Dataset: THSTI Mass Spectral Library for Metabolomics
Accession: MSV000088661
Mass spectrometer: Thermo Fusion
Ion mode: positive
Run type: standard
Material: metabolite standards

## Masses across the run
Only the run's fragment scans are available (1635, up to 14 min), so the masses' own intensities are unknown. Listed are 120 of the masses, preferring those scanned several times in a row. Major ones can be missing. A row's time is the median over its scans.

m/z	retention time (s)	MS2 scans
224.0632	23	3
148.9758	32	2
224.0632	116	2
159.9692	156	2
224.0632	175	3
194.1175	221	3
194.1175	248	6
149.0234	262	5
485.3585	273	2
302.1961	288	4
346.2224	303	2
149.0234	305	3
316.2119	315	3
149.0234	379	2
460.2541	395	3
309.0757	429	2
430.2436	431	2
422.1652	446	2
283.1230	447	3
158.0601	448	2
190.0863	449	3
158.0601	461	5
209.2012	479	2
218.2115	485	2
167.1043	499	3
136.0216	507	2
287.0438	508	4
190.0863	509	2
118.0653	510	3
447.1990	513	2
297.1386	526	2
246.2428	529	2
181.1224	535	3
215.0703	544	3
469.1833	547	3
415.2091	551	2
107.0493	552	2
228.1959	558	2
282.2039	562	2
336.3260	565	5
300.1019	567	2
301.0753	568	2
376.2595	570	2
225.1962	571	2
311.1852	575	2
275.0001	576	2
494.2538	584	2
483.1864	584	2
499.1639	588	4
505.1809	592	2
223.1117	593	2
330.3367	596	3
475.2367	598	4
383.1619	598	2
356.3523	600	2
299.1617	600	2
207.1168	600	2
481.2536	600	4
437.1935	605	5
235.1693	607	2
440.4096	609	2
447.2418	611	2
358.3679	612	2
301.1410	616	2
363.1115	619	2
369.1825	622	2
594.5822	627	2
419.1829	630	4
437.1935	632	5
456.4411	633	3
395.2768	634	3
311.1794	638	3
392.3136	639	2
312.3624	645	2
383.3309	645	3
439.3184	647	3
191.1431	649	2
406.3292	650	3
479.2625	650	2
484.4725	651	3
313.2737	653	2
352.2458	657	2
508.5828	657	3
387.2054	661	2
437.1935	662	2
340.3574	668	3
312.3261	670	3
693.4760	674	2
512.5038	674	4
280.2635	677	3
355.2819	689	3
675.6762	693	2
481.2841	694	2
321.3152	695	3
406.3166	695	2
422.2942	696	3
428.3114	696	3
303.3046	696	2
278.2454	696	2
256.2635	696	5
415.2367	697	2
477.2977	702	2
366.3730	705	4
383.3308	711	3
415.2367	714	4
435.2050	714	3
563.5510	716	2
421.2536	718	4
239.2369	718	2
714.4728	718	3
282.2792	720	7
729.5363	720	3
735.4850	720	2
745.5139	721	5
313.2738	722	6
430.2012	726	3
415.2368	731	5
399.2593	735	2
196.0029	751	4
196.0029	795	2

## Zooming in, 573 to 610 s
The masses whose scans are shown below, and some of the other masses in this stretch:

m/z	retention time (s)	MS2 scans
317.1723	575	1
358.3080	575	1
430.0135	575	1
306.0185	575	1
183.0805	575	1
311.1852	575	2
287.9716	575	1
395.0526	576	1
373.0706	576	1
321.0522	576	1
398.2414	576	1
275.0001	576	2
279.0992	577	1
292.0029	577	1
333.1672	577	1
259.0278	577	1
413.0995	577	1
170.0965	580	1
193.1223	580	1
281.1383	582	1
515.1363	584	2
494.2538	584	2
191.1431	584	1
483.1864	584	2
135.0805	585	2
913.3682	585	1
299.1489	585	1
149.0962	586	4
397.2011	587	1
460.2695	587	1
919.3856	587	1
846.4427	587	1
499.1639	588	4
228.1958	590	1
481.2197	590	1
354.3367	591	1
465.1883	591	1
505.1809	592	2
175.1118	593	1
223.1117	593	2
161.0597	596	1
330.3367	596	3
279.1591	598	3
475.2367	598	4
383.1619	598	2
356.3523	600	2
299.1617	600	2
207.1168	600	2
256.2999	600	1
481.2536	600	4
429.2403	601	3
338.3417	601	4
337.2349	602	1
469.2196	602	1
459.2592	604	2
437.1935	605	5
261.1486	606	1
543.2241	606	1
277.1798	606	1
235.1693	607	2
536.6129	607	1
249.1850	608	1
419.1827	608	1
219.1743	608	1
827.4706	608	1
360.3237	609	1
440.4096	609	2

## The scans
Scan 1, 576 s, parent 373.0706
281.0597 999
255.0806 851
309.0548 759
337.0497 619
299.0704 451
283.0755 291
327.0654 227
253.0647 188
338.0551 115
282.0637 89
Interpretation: Precursor loses 2 H2O to 337.0497, CH2O2 to 327.0654, CH2O2 + H2O to 309.0548, C2H2O3 to 299.0704. Ion formula probably C22H13O6+.

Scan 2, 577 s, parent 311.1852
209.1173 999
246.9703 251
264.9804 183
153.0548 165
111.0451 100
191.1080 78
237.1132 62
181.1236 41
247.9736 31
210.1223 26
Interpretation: Ion C17H27O5+, likely [M+H]+ of C17H26O5; structure open.

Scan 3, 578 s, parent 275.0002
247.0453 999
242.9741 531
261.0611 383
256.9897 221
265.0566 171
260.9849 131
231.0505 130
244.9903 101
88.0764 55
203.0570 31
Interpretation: Precursor loses H2O to 256.9897, CH2O to 244.9903, CH4O to 242.9741.

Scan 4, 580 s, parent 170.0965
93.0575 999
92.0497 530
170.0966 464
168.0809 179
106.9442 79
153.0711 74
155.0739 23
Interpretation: Composition C12H12N+; not identified further. Class: Benzene and substituted derivatives.

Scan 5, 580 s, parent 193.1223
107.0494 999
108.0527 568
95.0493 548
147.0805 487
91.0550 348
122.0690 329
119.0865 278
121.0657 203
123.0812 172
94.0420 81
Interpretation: Composition C12H17O2+; not identified further.

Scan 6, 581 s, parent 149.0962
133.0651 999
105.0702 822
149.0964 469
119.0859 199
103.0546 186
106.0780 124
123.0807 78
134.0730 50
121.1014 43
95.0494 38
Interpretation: Composition C10H13O+; not identified further.

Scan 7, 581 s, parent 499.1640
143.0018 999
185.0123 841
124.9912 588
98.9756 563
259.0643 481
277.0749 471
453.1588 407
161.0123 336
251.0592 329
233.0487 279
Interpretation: Precursor loses CH2O2 to 453.1588.

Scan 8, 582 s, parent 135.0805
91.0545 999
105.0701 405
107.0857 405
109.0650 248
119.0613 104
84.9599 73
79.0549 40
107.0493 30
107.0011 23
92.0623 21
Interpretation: Composition C9H11O+; not identified further.

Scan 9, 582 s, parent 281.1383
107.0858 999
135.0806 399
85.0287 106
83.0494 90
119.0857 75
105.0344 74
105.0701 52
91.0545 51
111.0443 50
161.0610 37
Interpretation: Composition C15H21O5+; not identified further.

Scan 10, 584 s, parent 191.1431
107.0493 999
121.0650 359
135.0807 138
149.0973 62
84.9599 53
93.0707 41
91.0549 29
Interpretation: Composition C13H19O+; not identified further.

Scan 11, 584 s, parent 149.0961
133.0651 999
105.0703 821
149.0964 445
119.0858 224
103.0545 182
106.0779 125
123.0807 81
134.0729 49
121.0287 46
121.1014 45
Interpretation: Composition C10H13O+; not identified further.

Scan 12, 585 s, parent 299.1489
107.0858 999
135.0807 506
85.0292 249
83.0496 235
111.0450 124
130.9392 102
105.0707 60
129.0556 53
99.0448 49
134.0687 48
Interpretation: Ion C15H23O6+, likely [M+H]+ of C15H22O6; structure open.
Candidates for C15H22O6 [M+H]+, with the chance of each: Cc1ccc(C2OCC(O)C(C(O)C(O)CO)O2)cc1C (8%); Cc1ccc(C2OC(CO)C(O)C(C(O)CO)O2)cc1C (8%); Cc1ccc(C2OCC(O)C(C(O)C(O)CO)O2)c(C)c1 (6%); none of these (78%)

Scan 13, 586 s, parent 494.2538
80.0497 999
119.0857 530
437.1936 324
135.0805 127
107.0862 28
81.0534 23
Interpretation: Low-mass fragments fit 135.0805 C9H11O+, 119.0857 C9H11+, 80.0497 C5H6N+.

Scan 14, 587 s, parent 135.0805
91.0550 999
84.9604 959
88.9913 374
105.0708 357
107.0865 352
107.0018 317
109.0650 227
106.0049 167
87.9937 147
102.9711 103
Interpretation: Precursor loses CO to 107.0865, CH2O to 105.0708. Composition C9H11O+; not identified further. Much of the strong signal is not assigned to this ion.

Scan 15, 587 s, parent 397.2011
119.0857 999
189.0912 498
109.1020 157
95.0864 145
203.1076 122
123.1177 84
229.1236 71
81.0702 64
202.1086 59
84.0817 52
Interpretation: Ion formula probably C24H29O5+.

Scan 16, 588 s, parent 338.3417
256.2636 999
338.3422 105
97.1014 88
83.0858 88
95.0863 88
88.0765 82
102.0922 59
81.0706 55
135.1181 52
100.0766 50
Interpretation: Composition C22H44NO+; not identified further.
Candidates for C22H43NO [M+H]+, with the chance of each: N-cyclohexylhexadecanamide, CCCCCCCCCCCCCCCC(=O)NC1CCCCC1 (11%); none of these (89%)

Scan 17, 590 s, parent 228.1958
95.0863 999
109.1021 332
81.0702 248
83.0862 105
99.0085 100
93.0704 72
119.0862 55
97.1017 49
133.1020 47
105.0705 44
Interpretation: Composition C13H26NO2+; not identified further.

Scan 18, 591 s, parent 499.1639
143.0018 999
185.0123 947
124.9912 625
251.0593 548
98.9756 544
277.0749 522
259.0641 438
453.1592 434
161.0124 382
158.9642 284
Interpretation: Precursor loses CH2O2 to 453.1592.

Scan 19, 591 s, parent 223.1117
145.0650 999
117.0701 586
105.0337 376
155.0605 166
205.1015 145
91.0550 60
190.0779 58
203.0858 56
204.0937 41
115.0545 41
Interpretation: Ion C16H15O+, likely [M+H]+ of C16H14O; structure open.
Candidates for C16H14O [M+H]+, with the chance of each: Dypnone, CC(=CC(=O)c1ccccc1)c1ccccc1 (27%); 2-methyl-1,3-diphenylprop-2-en-1-one, CC(=Cc1ccccc1)C(=O)c1ccccc1 (4%); none of these (69%)

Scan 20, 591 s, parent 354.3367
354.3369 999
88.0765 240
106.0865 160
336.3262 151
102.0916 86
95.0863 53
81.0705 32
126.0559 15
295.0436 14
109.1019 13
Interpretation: Composition C22H44NO2+; not identified further.
Candidates for C22H43NO2 [M+H]+, with the chance of each: CCCCCC=CCC=CCCCCCCCCN(CCO)CCO (24%); none of these (76%)

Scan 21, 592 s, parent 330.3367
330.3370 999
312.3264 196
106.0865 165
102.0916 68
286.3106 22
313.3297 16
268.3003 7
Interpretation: Composition C20H44NO2+; not identified further. Class: Fatty Acyls.

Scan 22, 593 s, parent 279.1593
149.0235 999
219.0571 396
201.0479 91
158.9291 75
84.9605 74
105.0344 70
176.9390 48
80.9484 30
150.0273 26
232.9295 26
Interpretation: Ion C16H23O4+, likely [M+H]+ of C16H22O4; structure open. Class: Benzene and substituted derivatives.

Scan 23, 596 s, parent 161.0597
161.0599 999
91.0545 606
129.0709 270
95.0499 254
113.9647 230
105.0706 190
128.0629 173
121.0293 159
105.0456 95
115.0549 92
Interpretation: Composition C10H9O2+; not identified further.

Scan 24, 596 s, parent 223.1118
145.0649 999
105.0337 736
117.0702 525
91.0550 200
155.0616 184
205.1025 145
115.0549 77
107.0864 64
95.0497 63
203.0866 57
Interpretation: Precursor loses H2O to 205.1025, C6H6 to 145.0649. Ion C16H15O+, likely [M+H]+ of C16H14O; structure open.
Candidates for C16H14O [M+H]+, with the chance of each: Dypnone, CC(=CC(=O)c1ccccc1)c1ccccc1 (27%); 2-methyl-1,3-diphenylprop-2-en-1-one, CC(=Cc1ccccc1)C(=O)c1ccccc1 (4%); none of these (69%)

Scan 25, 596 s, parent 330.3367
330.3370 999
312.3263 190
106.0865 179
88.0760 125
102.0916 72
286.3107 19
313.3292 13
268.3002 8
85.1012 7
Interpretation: Composition C20H44NO2+; not identified further. Class: Fatty Acyls.

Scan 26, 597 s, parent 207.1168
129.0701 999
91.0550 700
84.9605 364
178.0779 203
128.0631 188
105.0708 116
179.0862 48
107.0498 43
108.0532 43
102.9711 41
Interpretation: Composition C16H15+; not identified further.

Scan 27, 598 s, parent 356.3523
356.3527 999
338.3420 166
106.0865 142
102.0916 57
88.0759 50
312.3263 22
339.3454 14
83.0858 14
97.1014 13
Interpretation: Composition C22H46NO2+; not identified further.
Candidates, with the chance of each: n-oleyldiethanolamine, CCCCCCCCC=CCCCCCCCCN(CCO)CCO as [M+H]+ (49%); 16-cyclohexylhexadecanoic acid, O=C(O)CCCCCCCCCCCCCCCC1CCCCC1 as [M+NH4]+ (14%); none of these (37%)

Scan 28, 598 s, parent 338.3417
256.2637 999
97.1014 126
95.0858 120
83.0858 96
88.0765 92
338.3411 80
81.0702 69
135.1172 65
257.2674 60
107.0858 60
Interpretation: Tentatively the lipid FA 22:1 amide (C22H43NO, [M+H]+). This scan alone may not settle the call.

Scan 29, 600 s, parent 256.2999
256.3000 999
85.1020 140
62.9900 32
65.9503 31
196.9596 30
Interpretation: Composition C17H38N+; not identified further.

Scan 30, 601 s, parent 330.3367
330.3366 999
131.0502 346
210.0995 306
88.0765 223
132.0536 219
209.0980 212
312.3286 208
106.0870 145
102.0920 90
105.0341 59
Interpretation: Composition C20H44NO2+; not identified further.

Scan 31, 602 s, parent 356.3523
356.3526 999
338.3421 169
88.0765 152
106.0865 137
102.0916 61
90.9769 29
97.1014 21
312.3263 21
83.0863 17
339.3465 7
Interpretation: Composition C22H46NO2+; not identified further.
Candidates, with the chance of each: n-oleyldiethanolamine, CCCCCCCCC=CCCCCCCCCN(CCO)CCO as [M+H]+ (49%); 16-cyclohexylhexadecanoic acid, O=C(O)CCCCCCCCCCCCCCCC1CCCCC1 as [M+NH4]+ (14%); none of these (37%)

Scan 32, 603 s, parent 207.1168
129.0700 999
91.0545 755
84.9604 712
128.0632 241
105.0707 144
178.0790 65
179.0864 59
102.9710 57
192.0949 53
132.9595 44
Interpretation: Composition C16H15+; not identified further.

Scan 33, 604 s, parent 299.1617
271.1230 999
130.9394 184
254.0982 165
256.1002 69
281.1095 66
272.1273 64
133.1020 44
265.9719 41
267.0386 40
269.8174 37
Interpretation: Composition C17H24NaO3+; not identified further. Another ion of the same compound would help confirm this. Much of the strong signal is not assigned to this ion.

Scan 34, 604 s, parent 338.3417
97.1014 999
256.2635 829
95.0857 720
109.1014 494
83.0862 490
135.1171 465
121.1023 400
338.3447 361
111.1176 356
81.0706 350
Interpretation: Composition C22H44NO+; not identified further. Class: Fatty Acyls.

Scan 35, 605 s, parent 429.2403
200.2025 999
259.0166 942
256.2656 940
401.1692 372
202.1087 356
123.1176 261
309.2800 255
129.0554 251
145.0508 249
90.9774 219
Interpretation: Low-mass fragments fit 145.0508 C7H5N4+, 129.0554 C6H9O3+, 123.1176 C9H15+.

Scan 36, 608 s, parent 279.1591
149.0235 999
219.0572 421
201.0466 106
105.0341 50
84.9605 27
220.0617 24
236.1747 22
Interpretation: Tentatively Dibutyl phthalate, CCCCOC(=O)c1ccccc1C(=O)OCCCC or a related isomer (C16H22O4, [M+H]+). Class: Benzene and substituted derivatives. This scan alone may not settle the call.

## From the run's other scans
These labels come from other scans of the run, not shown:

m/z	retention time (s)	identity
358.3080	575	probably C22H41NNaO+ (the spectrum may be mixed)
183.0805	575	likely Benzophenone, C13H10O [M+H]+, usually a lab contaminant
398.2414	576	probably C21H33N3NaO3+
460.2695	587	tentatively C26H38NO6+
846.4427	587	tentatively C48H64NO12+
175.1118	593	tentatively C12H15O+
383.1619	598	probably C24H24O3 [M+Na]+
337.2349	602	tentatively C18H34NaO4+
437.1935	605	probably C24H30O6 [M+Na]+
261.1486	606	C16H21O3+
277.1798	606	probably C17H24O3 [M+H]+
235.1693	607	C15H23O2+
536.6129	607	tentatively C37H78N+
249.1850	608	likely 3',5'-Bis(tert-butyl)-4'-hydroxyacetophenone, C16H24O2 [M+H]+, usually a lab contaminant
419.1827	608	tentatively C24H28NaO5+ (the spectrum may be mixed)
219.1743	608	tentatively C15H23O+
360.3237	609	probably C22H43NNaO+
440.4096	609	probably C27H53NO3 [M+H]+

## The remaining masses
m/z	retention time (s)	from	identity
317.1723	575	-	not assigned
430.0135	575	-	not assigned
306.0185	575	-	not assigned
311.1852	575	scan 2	probably C17H26O5 [M+H]+
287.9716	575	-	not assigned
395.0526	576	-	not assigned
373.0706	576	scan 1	tentatively C22H13O6+
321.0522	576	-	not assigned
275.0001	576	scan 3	not assigned
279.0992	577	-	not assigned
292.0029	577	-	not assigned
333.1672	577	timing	probably [M+Na]+ of the molecule that gives 311.1852 (C17H26O5)
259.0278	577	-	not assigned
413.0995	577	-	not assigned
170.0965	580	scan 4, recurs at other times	C12H12N+ (perhaps background, or a peak's tail)
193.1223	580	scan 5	C12H17O2+
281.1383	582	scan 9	C15H21O5+
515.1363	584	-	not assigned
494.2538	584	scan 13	not assigned
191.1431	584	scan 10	C13H19O+
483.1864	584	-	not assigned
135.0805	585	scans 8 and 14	C9H11O+
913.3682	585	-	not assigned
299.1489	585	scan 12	probably C15H22O6 [M+H]+
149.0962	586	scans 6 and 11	C10H13O+
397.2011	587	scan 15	tentatively C24H29O5+
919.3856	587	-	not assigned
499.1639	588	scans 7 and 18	not assigned
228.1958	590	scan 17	C13H26NO2+
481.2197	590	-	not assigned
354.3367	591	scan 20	C22H44NO2+
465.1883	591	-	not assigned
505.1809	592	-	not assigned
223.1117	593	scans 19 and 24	probably C16H14O [M+H]+
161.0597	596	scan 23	C10H9O2+
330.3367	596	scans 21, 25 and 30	C20H44NO2+
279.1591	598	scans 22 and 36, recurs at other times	tentatively Dibutyl phthalate or an isomer, C16H22O4 [M+H]+, usually a lab contaminant (perhaps background, or a peak's tail)
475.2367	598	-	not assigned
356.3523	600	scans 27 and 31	C22H46NO2+
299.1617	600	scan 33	probably C17H24NaO3+ (the spectrum may be mixed)
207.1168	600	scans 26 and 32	C16H15+
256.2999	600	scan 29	C17H38N+
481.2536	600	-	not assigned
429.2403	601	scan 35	not assigned
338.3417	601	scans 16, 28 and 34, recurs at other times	tentatively FA 22:1 amide, C22H43NO [M+H]+, usually a lab contaminant (perhaps background, or a peak's tail)
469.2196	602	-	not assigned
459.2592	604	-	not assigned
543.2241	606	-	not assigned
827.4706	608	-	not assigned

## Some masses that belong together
- At 575 s, 2 masses probably come from one molecule, C17H26O5: 311.1852 [M+H]+ and 333.1672 [M+Na]+.